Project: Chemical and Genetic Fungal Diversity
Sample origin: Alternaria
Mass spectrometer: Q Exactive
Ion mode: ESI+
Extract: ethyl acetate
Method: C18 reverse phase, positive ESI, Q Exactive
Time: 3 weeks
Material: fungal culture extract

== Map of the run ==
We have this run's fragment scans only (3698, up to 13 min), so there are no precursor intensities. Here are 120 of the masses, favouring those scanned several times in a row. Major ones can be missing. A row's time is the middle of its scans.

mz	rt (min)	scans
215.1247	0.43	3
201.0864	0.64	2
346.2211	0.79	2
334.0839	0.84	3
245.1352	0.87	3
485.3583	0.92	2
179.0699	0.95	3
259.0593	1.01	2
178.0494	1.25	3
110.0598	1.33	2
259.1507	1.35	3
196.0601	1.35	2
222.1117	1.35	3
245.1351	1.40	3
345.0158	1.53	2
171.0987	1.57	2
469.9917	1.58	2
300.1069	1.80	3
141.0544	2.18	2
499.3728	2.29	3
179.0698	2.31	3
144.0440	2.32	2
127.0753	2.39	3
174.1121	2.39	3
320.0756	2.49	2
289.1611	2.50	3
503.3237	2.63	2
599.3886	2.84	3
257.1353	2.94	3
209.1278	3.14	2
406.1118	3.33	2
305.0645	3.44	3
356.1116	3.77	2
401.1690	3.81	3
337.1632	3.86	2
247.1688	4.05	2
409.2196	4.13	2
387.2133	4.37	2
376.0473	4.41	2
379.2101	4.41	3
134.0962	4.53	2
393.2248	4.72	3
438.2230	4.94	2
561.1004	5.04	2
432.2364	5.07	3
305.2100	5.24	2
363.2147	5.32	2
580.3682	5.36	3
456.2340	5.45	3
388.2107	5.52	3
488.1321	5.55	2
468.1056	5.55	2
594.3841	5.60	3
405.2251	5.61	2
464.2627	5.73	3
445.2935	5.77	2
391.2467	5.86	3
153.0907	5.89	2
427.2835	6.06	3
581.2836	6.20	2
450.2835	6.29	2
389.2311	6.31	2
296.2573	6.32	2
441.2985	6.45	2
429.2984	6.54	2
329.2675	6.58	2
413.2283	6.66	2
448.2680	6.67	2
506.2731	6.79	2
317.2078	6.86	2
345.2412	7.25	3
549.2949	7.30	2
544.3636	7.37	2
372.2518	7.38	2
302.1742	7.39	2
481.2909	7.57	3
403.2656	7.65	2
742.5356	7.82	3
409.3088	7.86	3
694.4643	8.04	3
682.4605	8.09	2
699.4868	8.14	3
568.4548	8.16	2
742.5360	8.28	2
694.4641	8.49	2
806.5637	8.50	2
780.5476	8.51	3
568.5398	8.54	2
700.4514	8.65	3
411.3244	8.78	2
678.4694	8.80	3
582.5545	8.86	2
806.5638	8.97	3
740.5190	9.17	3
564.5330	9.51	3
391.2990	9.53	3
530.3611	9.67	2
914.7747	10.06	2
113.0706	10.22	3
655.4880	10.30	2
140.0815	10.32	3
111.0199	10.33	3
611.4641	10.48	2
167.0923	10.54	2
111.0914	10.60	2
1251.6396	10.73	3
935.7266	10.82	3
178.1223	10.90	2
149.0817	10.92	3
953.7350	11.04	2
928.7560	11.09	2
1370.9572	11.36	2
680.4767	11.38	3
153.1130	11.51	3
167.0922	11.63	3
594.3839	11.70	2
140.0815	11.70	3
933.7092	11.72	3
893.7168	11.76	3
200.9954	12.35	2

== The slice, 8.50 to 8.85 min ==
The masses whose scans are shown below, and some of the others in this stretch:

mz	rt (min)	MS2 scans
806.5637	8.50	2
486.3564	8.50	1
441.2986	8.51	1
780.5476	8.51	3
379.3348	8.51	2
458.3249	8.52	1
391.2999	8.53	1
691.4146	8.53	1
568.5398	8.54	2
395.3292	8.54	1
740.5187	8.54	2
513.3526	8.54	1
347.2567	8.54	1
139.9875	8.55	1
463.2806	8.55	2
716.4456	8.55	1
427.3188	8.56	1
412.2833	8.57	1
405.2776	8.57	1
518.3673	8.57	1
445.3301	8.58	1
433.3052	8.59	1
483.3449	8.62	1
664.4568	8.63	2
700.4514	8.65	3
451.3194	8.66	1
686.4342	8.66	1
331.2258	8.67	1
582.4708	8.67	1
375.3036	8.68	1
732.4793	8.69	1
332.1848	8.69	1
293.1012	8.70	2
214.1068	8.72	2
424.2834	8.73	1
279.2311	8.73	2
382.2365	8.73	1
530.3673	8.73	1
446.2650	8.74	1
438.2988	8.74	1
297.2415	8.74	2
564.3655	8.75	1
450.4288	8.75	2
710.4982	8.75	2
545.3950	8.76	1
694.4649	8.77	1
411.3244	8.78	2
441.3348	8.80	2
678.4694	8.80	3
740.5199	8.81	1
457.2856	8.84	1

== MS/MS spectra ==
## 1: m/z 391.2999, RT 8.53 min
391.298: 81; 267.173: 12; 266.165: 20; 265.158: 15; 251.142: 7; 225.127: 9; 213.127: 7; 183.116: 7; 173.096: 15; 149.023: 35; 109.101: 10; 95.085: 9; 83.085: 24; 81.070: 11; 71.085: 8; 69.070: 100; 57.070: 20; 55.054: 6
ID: Low-mass fragments fit 109.101 C8H13+, 95.085 C7H11+, 83.085 C6H11+, 81.070 C6H9+, 71.085 C5H11+, 69.070 C5H9+, 57.070 C4H9+, 55.054 C4H7+.

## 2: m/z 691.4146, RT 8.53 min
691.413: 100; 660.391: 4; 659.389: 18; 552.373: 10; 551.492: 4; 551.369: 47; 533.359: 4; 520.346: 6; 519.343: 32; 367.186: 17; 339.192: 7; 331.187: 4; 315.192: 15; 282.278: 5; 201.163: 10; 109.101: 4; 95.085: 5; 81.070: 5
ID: Precursor loses CH4O to 659.389. Low-mass fragments fit 109.101 C8H13+, 95.085 C7H11+, 81.070 C6H9+.

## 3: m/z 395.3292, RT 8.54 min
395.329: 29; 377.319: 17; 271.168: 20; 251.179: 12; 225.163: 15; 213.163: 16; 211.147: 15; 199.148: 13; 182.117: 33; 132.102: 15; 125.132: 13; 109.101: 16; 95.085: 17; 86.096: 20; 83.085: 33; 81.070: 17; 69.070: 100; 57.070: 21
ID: Precursor loses H2O to 377.319. Low-mass fragments fit 132.102 C6H14NO2+, 125.132 C9H17+, 109.101 C8H13+, 95.085 C7H11+, 86.096 C5H12N+, 83.085 C6H11+, 81.070 C6H9+, 69.070 C5H9+, 57.070 C4H9+.

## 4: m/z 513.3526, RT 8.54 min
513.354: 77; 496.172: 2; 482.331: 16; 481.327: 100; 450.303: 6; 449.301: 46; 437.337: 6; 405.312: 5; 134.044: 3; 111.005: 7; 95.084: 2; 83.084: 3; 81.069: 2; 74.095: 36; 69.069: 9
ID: Tentative composition C30H50NaO5+. Another ion of the same compound would help confirm this. Confidence 0.89.
Assigned peaks:
- 69.069 = C5H9+
- 111.005 = C3H4NaO3+
- 405.312 = C27H42NaO+
- 437.337 = C28H46NaO2+
- 481.327 = C29H46NaO4+
- 513.354 = C30H50NaO5+ (precursor)

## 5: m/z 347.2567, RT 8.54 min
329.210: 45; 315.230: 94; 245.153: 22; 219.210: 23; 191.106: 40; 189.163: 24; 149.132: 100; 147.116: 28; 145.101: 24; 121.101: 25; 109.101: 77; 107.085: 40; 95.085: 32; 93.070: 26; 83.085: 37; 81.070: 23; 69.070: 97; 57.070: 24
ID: C22H35O3+; most likely C22H34O3 as [M+H]+. No structure assigned. Confidence 0.82.
Structure candidates for C22H34O3 [M+H]+, most likely first:
- Volemolide, COC12CCC3(C)C(CCC3C(C)C=CC(C)C(C)C)C1=CC(=O)O2, p=0.43
- COC(=O)C1=CC(=O)CCC2(C)C1CCC2C(C)C=CC(C)C(C)C, p=0.06
- Demethylincisterol A5, CC(=CC(C)C1CCC2C3=CC(=O)OC3(O)CCC21C)C(C)C(C)C, p=0.04
- something else, p=0.47
Assigned peaks:
- 57.070 = C4H9+
- 69.070 = C5H9+
- 81.070 = C6H9+
- 83.085 = C6H11+
- 93.070 = C7H9+
- 95.085 = C7H11+
- 107.085 = C8H11+
- 109.101 = C8H13+
- 145.101 = C11H13+
- 147.116 = C11H15+
- 149.132 = C11H17+
- 189.163 = C14H21+
- 191.106 = C12H15O2+
- 219.210 = C16H27+
- 245.153 = C16H21O2+
- 315.230 = C21H31O2+

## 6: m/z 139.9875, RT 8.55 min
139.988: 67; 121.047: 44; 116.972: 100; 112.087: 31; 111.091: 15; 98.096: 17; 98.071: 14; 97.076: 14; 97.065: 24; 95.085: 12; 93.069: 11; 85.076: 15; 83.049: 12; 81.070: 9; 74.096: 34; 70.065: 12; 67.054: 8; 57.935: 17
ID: Unassigned.

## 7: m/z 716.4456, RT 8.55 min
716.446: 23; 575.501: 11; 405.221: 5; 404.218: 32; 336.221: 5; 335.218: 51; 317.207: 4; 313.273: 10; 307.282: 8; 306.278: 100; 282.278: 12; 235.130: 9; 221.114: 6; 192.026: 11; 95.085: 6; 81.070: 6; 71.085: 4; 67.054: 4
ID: Low-mass fragments fit 95.085 C7H11+, 81.070 C6H9+.

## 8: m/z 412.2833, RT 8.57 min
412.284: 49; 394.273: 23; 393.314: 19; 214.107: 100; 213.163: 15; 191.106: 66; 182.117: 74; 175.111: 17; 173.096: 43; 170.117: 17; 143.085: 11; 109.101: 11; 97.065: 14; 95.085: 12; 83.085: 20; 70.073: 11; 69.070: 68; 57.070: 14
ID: C26H38NO3+; most likely C26H37NO3 as [M+H]+. No structure assigned. Confidence 0.80.
Assigned peaks:
- 57.070 = C4H9+
- 69.070 = C5H9+
- 83.085 = C6H11+
- 95.085 = C7H11+
- 97.065 = C6H9O+
- 109.101 = C8H13+
- 143.085 = C11H11+
- 170.117 = C9H16NO2+
- 173.096 = C12H13O+
- 175.111 = C12H15O+
- 182.117 = C10H16NO2+
- 191.106 = C12H15O2+
- 213.163 = C16H21+
- 394.273 = C26H36NO2+
- 412.284 = C26H38NO3+ (precursor)

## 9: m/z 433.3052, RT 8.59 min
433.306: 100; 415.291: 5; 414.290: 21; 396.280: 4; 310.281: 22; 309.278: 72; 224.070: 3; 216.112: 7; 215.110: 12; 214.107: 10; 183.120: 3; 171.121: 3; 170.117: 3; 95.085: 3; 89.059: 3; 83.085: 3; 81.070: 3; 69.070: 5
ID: Tentative composition C25H41N2O4+. Another ion of the same compound would help confirm this. Confidence 0.84.
Assigned peaks:
- 69.070 = C5H9+
- 81.070 = C6H9+
- 83.085 = C6H11+
- 95.085 = C7H11+
- 170.117 = C9H16NO2+
- 214.107 = C10H16NO4+
- 224.070 = C14H10NO2+
- 309.278 = C20H37O2+
- 433.306 = C25H41N2O4+ (precursor)

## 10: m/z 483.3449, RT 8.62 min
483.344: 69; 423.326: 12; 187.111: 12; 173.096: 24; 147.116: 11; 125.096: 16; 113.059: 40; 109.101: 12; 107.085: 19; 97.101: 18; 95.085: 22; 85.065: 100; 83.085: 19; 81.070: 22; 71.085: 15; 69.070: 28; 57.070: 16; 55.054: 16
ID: Tentative composition C29H48NaO4+. Another ion of the same compound would help confirm this. Confidence 0.60.
Assigned peaks:
- 55.054 = C4H7+
- 57.070 = C4H9+
- 69.070 = C5H9+
- 71.085 = C5H11+
- 81.070 = C6H9+
- 83.085 = C6H11+
- 85.065 = C5H9O+
- 95.085 = C7H11+
- 97.101 = C7H13+
- 107.085 = C8H11+
- 109.101 = C8H13+
- 113.059 = C6H9O2+
- 125.096 = C8H13O+
- 147.116 = C11H15+
- 173.096 = C12H13O+
- 187.111 = C13H15O+
- 423.326 = C29H43O2+
- 483.344 = C29H48NaO4+ (precursor)

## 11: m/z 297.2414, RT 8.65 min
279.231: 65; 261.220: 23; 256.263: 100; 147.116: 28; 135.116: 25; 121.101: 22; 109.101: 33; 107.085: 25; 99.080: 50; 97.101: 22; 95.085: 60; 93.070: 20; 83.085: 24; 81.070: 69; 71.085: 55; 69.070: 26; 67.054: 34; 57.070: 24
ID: The ion is C18H33O3+. Confidence 1.00.
Assigned peaks:
- 57.070 = C4H9+
- 67.054 = C5H7+
- 69.070 = C5H9+
- 71.085 = C5H11+
- 81.070 = C6H9+
- 83.085 = C6H11+
- 93.070 = C7H9+
- 95.085 = C7H11+
- 97.101 = C7H13+
- 99.080 = C6H11O+
- 107.085 = C8H11+
- 109.101 = C8H13+
- 135.116 = C10H15+
- 147.116 = C11H15+
- 261.220 = C18H29O+
- 279.231 = C18H31O2+

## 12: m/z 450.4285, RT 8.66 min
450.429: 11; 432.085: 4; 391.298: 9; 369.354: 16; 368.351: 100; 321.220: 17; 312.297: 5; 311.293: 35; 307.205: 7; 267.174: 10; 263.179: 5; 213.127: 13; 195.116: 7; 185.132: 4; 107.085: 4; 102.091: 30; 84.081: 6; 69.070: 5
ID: Tentative composition C29H56NO2+. This scan alone may not settle the call. Confidence 0.90.
Assigned peaks:
- 69.070 = C5H9+
- 84.081 = C5H10N+
- 102.091 = C5H12NO+
- 107.085 = C8H11+
- 185.132 = C14H17+
- 311.293 = C20H39O2+
- 368.351 = C23H46NO2+
- 450.429 = C29H56NO2+ (precursor)

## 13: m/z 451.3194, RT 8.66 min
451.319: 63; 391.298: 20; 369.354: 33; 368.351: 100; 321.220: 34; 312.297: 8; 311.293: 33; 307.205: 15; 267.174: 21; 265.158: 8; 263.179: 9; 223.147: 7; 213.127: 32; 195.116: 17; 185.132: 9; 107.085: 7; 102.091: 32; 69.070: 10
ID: Tentative composition C30H43O3+.

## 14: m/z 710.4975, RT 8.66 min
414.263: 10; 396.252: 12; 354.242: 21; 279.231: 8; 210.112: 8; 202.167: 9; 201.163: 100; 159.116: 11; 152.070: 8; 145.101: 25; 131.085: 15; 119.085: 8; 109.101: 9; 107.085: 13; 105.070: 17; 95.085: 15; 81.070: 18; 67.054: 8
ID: Candidate ion formulas, none certain: C43H68NO7+ 0.71. Under C43H68NO7+: peaks explained: 414.263 C25H36NO4+, 396.252 C25H34NO3+, 354.242 C23H32NO2+, 279.231 C18H31O2+, 210.112 C11H16NO3+, 201.163 C15H21+, 159.116 C12H15+, 152.070 C8H10NO2+, 145.101 C11H13+, 131.085 C10H11+, 119.085 C9H11+, 109.101 C8H13+, 107.085 C8H11+, 105.070 C8H9+, 95.085 C7H11+, 81.070 C6H9+, 67.054 C5H7+.

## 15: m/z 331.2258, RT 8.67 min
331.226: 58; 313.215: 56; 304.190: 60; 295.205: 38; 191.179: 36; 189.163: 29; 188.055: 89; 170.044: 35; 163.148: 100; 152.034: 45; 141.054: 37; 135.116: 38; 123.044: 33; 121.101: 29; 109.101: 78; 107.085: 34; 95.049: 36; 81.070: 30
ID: The ion is C21H31O3+. Confidence 0.97.
Assigned peaks:
- 81.070 = C6H9+
- 95.049 = C6H7O+
- 107.085 = C8H11+
- 109.101 = C8H13+
- 123.044 = C7H7O2+
- 135.116 = C10H15+
- 141.054 = C7H9O3+
- 163.148 = C12H19+
- 189.163 = C14H21+
- 191.179 = C14H23+
- 295.205 = C21H27O+
- 313.215 = C21H29O2+
- 331.226 = C21H31O3+ (precursor)

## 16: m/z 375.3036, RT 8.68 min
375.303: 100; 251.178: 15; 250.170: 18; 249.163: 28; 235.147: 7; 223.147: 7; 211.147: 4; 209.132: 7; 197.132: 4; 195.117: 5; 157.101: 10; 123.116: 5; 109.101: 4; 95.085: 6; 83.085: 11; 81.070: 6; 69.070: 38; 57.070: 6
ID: The ion is C28H39+. Confidence 1.00.
Assigned peaks:
- 57.070 = C4H9+
- 69.070 = C5H9+
- 81.070 = C6H9+
- 83.085 = C6H11+
- 95.085 = C7H11+
- 109.101 = C8H13+
- 123.116 = C9H15+
- 157.101 = C12H13+
- 195.117 = C15H15+
- 197.132 = C15H17+
- 209.132 = C16H17+
- 211.147 = C16H19+
- 223.147 = C17H19+
- 235.147 = C18H19+
- 249.163 = C19H21+
- 250.170 = C19H22+•
- 251.178 = C19H23+
- 375.303 = C28H39+ (precursor)

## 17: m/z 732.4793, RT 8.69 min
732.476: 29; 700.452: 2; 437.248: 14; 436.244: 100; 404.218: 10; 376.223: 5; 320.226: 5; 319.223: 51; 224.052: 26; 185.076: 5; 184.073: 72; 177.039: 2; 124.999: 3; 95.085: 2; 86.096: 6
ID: Tentatively the lipid PC 30:3;O2 (C38H70NO10P, [M+H]+). Confidence 0.52.
Assigned peaks:
- 86.096 = C5H12N+
- 184.073 = C5H15NO4P+
- 376.223 = C18H35NO5P+
- 404.218 = C19H35NO6P+
- 436.244 = C20H39NO7P+
- 732.476 = C38H71NO10P+ (precursor)

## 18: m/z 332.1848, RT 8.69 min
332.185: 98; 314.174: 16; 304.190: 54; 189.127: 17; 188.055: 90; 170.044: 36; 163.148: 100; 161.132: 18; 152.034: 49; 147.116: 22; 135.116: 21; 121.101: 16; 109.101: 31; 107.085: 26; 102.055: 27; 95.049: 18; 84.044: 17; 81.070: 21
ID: The ion is C19H26NO4+. Confidence 1.00.
Assigned peaks:
- 81.070 = C6H9+
- 84.044 = C4H6NO+
- 95.049 = C6H7O+
- 102.055 = C4H8NO2+
- 107.085 = C8H11+
- 109.101 = C8H13+
- 135.116 = C10H15+
- 147.116 = C11H15+
- 152.034 = C7H6NO3+
- 161.132 = C12H17+
- 163.148 = C12H19+
- 170.044 = C7H8NO4+
- 189.127 = C13H17O+
- 304.190 = C18H26NO3+
- 314.174 = C19H24NO3+
- 332.185 = C19H26NO4+ (precursor)

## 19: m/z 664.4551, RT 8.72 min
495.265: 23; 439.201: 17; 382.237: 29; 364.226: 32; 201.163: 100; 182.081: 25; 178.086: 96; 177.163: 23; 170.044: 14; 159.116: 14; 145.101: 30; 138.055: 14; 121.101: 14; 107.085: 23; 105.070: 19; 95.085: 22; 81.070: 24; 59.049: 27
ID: Tentatively Tris(2,4-di-tert-butylphenyl)phosphate, CC(C)(C)c1ccc(OP(=O)(Oc2ccc(C(C)(C)C)cc2C(C)(C)C)Oc2ccc(C(C)(C)C)cc2C(C)(C)C)c(C(C)(C)C)c1 (C42H63O4P, [M+H]+). The selected precursor is its M+1 isotope peak. Confidence 0.65.

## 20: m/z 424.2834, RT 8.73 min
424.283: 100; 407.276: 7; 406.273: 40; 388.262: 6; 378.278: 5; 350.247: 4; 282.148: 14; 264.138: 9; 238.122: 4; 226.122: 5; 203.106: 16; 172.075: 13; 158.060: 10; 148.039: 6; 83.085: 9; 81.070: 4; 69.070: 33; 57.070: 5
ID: The ion is C27H38NO3+. Confidence 0.99.
Assigned peaks:
- 57.070 = C4H9+
- 69.070 = C5H9+
- 81.070 = C6H9+
- 83.085 = C6H11+
- 148.039 = C8H6NO2+
- 158.060 = C10H8NO+
- 172.075 = C11H10NO+
- 203.106 = C13H15O2+
- 226.122 = C15H16NO+
- 238.122 = C16H16NO+
- 264.138 = C18H18NO+
- 282.148 = C18H20NO2+
- 350.247 = C24H32NO+
- 378.278 = C26H36NO+
- 388.262 = C27H34NO+
- 406.273 = C27H36NO2+
- 424.283 = C27H38NO3+ (precursor)

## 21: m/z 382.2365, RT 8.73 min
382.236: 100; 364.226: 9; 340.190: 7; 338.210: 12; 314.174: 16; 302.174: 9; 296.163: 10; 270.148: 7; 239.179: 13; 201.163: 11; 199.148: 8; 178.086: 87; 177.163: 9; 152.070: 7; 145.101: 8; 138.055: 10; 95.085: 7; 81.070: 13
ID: The ion is C24H32NO3+. Confidence 0.99.
Assigned peaks:
- 81.070 = C6H9+
- 95.085 = C7H11+
- 138.055 = C7H8NO2+
- 145.101 = C11H13+
- 152.070 = C8H10NO2+
- 177.163 = C13H21+
- 178.086 = C10H12NO2+
- 199.148 = C15H19+
- 201.163 = C15H21+
- 239.179 = C18H23+
- 270.148 = C17H20NO2+
- 296.163 = C19H22NO2+
- 302.174 = C18H24NO3+
- 314.174 = C19H24NO3+
- 338.210 = C22H28NO2+
- 340.190 = C21H26NO3+
- 364.226 = C24H30NO2+
- 382.236 = C24H32NO3+ (precursor)

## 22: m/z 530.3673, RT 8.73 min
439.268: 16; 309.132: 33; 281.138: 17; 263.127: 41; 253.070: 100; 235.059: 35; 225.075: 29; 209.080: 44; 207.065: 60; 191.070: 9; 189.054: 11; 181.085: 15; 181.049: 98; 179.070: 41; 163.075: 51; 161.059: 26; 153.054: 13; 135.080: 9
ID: C28H52NO8+; most likely C28H48O8 as [M+NH4]+. No structure assigned. Confidence 0.87.
Assigned peaks:
- 135.080 = C9H11O+
- 153.054 = C8H9O3+
- 161.059 = C10H9O2+
- 163.075 = C10H11O2+
- 179.070 = C10H11O3+
- 181.049 = C9H9O4+
- 181.085 = C10H13O3+
- 189.054 = C11H9O3+
- 191.070 = C11H11O3+
- 207.065 = C11H11O4+
- 209.080 = C11H13O4+
- 225.075 = C11H13O5+
- 235.059 = C12H11O5+
- 253.070 = C12H13O6+
- 263.127 = C15H19O4+
- 281.138 = C15H21O5+

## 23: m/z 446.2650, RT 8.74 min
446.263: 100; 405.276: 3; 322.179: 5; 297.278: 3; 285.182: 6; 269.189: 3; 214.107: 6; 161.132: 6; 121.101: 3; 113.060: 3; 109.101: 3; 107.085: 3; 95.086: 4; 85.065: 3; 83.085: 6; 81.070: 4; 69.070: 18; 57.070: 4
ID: C27H37NNaO3+; most likely C27H37NO3 as [M+Na]+. No structure assigned. Another ion of the same compound would help confirm this. Confidence 0.74.
Assigned peaks:
- 57.070 = C4H9+
- 69.070 = C5H9+
- 81.070 = C6H9+
- 83.085 = C6H11+
- 85.065 = C5H9O+
- 95.086 = C7H11+
- 107.085 = C8H11+
- 109.101 = C8H13+
- 113.060 = C6H9O2+
- 161.132 = C12H17+
- 269.189 = C19H25O+
- 285.182 = C17H26NaO2+
- 322.179 = C21H24NO2+
- 446.263 = C27H37NNaO3+ (precursor)

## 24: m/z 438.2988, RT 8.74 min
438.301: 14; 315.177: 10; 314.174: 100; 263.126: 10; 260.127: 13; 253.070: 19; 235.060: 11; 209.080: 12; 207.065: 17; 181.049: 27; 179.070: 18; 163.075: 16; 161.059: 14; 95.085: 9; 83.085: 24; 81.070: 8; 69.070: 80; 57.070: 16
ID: C28H40NO3+; most likely C28H39NO3 as [M+H]+. No structure assigned. This scan alone may not settle the call. Confidence 0.74.
Assigned peaks:
- 57.070 = C4H9+
- 69.070 = C5H9+
- 81.070 = C6H9+
- 83.085 = C6H11+
- 95.085 = C7H11+
- 161.059 = C10H9O2+
- 163.075 = C10H11O2+
- 179.070 = C10H11O3+
- 260.127 = C15H18NO3+
- 314.174 = C19H24NO3+
- 438.301 = C28H40NO3+ (precursor)

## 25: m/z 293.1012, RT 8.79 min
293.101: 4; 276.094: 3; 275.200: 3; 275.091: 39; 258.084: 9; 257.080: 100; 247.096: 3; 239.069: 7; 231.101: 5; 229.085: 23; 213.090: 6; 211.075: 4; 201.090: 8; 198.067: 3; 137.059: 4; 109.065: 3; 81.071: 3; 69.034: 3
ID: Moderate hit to Altenuene, COc1cc(O)c2c(c1)C1=CC(O)C(O)CC1(C)OC2=O; C15H16O6 as [M+H]+. The formula is firmer than the structure.
Assigned peaks:
- 69.034 = C4H5O+
- 201.090 = C13H13O2+
- 211.075 = C14H11O2+
- 213.090 = C14H13O2+
- 229.085 = C14H13O3+
- 231.101 = C14H15O3+
- 239.069 = C15H11O3+
- 257.080 = C15H13O4+
- 275.091 = C15H15O5+
- 293.101 = C15H17O6+ (precursor)

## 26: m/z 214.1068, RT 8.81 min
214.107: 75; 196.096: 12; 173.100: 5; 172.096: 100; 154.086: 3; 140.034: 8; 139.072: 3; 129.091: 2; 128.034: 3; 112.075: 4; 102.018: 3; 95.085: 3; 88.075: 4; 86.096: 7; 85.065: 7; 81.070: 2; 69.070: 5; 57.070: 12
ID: The ion is C10H16NO4+. Confidence 1.00.
Assigned peaks:
- 57.070 = C4H9+
- 69.070 = C5H9+
- 85.065 = C5H9O+
- 86.096 = C5H12N+
- 140.034 = C6H6NO3+
- 172.096 = C8H14NO3+
- 196.096 = C10H14NO3+
- 214.107 = C10H16NO4+ (precursor)

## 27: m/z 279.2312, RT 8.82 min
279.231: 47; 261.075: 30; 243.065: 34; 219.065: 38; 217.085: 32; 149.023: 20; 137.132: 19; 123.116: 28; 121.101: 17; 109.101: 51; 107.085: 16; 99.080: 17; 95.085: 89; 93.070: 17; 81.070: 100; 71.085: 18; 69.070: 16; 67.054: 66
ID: The ion is C18H31O2+. Confidence 1.00.
Assigned peaks:
- 67.054 = C5H7+
- 69.070 = C5H9+
- 71.085 = C5H11+
- 81.070 = C6H9+
- 93.070 = C7H9+
- 95.085 = C7H11+
- 99.080 = C6H11O+
- 107.085 = C8H11+
- 109.101 = C8H13+
- 123.116 = C9H15+
- 137.132 = C10H17+
- 279.231 = C18H31O2+ (precursor)

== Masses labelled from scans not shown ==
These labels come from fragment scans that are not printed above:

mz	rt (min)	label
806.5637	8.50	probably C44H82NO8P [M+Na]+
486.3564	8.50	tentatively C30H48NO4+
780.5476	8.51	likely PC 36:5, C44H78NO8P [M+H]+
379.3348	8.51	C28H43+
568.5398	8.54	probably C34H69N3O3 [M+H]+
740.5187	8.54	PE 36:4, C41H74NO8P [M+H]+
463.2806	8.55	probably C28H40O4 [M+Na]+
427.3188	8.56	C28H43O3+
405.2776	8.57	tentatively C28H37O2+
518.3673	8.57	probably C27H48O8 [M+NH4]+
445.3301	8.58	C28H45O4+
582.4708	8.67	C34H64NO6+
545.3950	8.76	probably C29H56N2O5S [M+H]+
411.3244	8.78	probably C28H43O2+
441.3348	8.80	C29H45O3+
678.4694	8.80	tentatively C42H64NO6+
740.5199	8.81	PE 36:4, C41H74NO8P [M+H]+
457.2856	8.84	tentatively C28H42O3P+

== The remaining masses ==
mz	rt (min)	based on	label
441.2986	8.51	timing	probably [M+H]+ of the molecule that gives 463.2806 (C28H40O4)
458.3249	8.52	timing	probably [M+NH4]+ of the molecule that gives 463.2806 (C28H40O4)
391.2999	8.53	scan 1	no label
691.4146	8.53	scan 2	no label
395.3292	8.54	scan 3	no label
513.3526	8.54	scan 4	tentatively C30H50NaO5+
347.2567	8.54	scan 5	probably C22H34O3 [M+H]+
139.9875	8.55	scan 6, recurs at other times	no label (perhaps background, or a peak's tail)
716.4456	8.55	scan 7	no label
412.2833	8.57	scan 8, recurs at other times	probably C26H37NO3 [M+H]+ (perhaps background, or a peak's tail)
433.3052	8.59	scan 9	tentatively C25H41N2O4+
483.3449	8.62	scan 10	tentatively C29H48NaO4+
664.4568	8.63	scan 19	perhaps an isotope peak of C42H64O4P+
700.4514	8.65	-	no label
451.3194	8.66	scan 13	tentatively C30H43O3+
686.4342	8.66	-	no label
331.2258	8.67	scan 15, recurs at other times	C21H31O3+ (perhaps background, or a peak's tail)
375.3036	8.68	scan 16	C28H39+
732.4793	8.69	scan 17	tentatively PC 30:3;O2, C38H70NO10P [M+H]+
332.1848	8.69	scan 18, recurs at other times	C19H26NO4+ (perhaps background, or a peak's tail)
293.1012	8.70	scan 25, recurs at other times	tentatively Altenuene or an isomer, C15H16O6 [M+H]+ (perhaps background, or a peak's tail)
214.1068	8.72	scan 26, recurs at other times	C10H16NO4+ (perhaps background, or a peak's tail)
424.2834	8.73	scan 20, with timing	probably [M+H]+ of the molecule that gives 446.2650 (C27H37NO3)
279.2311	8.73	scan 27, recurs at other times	C18H31O2+ (perhaps background, or a peak's tail)
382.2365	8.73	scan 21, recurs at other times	C24H32NO3+ (perhaps background, or a peak's tail)
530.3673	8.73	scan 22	probably C28H48O8 [M+NH4]+
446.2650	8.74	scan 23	probably C27H37NO3 [M+Na]+
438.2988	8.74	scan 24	probably C28H39NO3 [M+H]+
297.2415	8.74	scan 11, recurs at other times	C18H33O3+ (perhaps background, or a peak's tail)
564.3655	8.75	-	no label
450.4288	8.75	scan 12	tentatively C29H56NO2+
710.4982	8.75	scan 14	no label
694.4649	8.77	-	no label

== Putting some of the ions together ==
- At 8.55 min, 3 masses probably come from one molecule, C28H40O4: 463.2806 [M+Na]+, 441.2986 [M+H]+ and 458.3249 [M+NH4]+.
- At 8.74 min, 2 masses probably come from one molecule, C27H37NO3: 446.2650 [M+Na]+ and 424.2834 [M+H]+.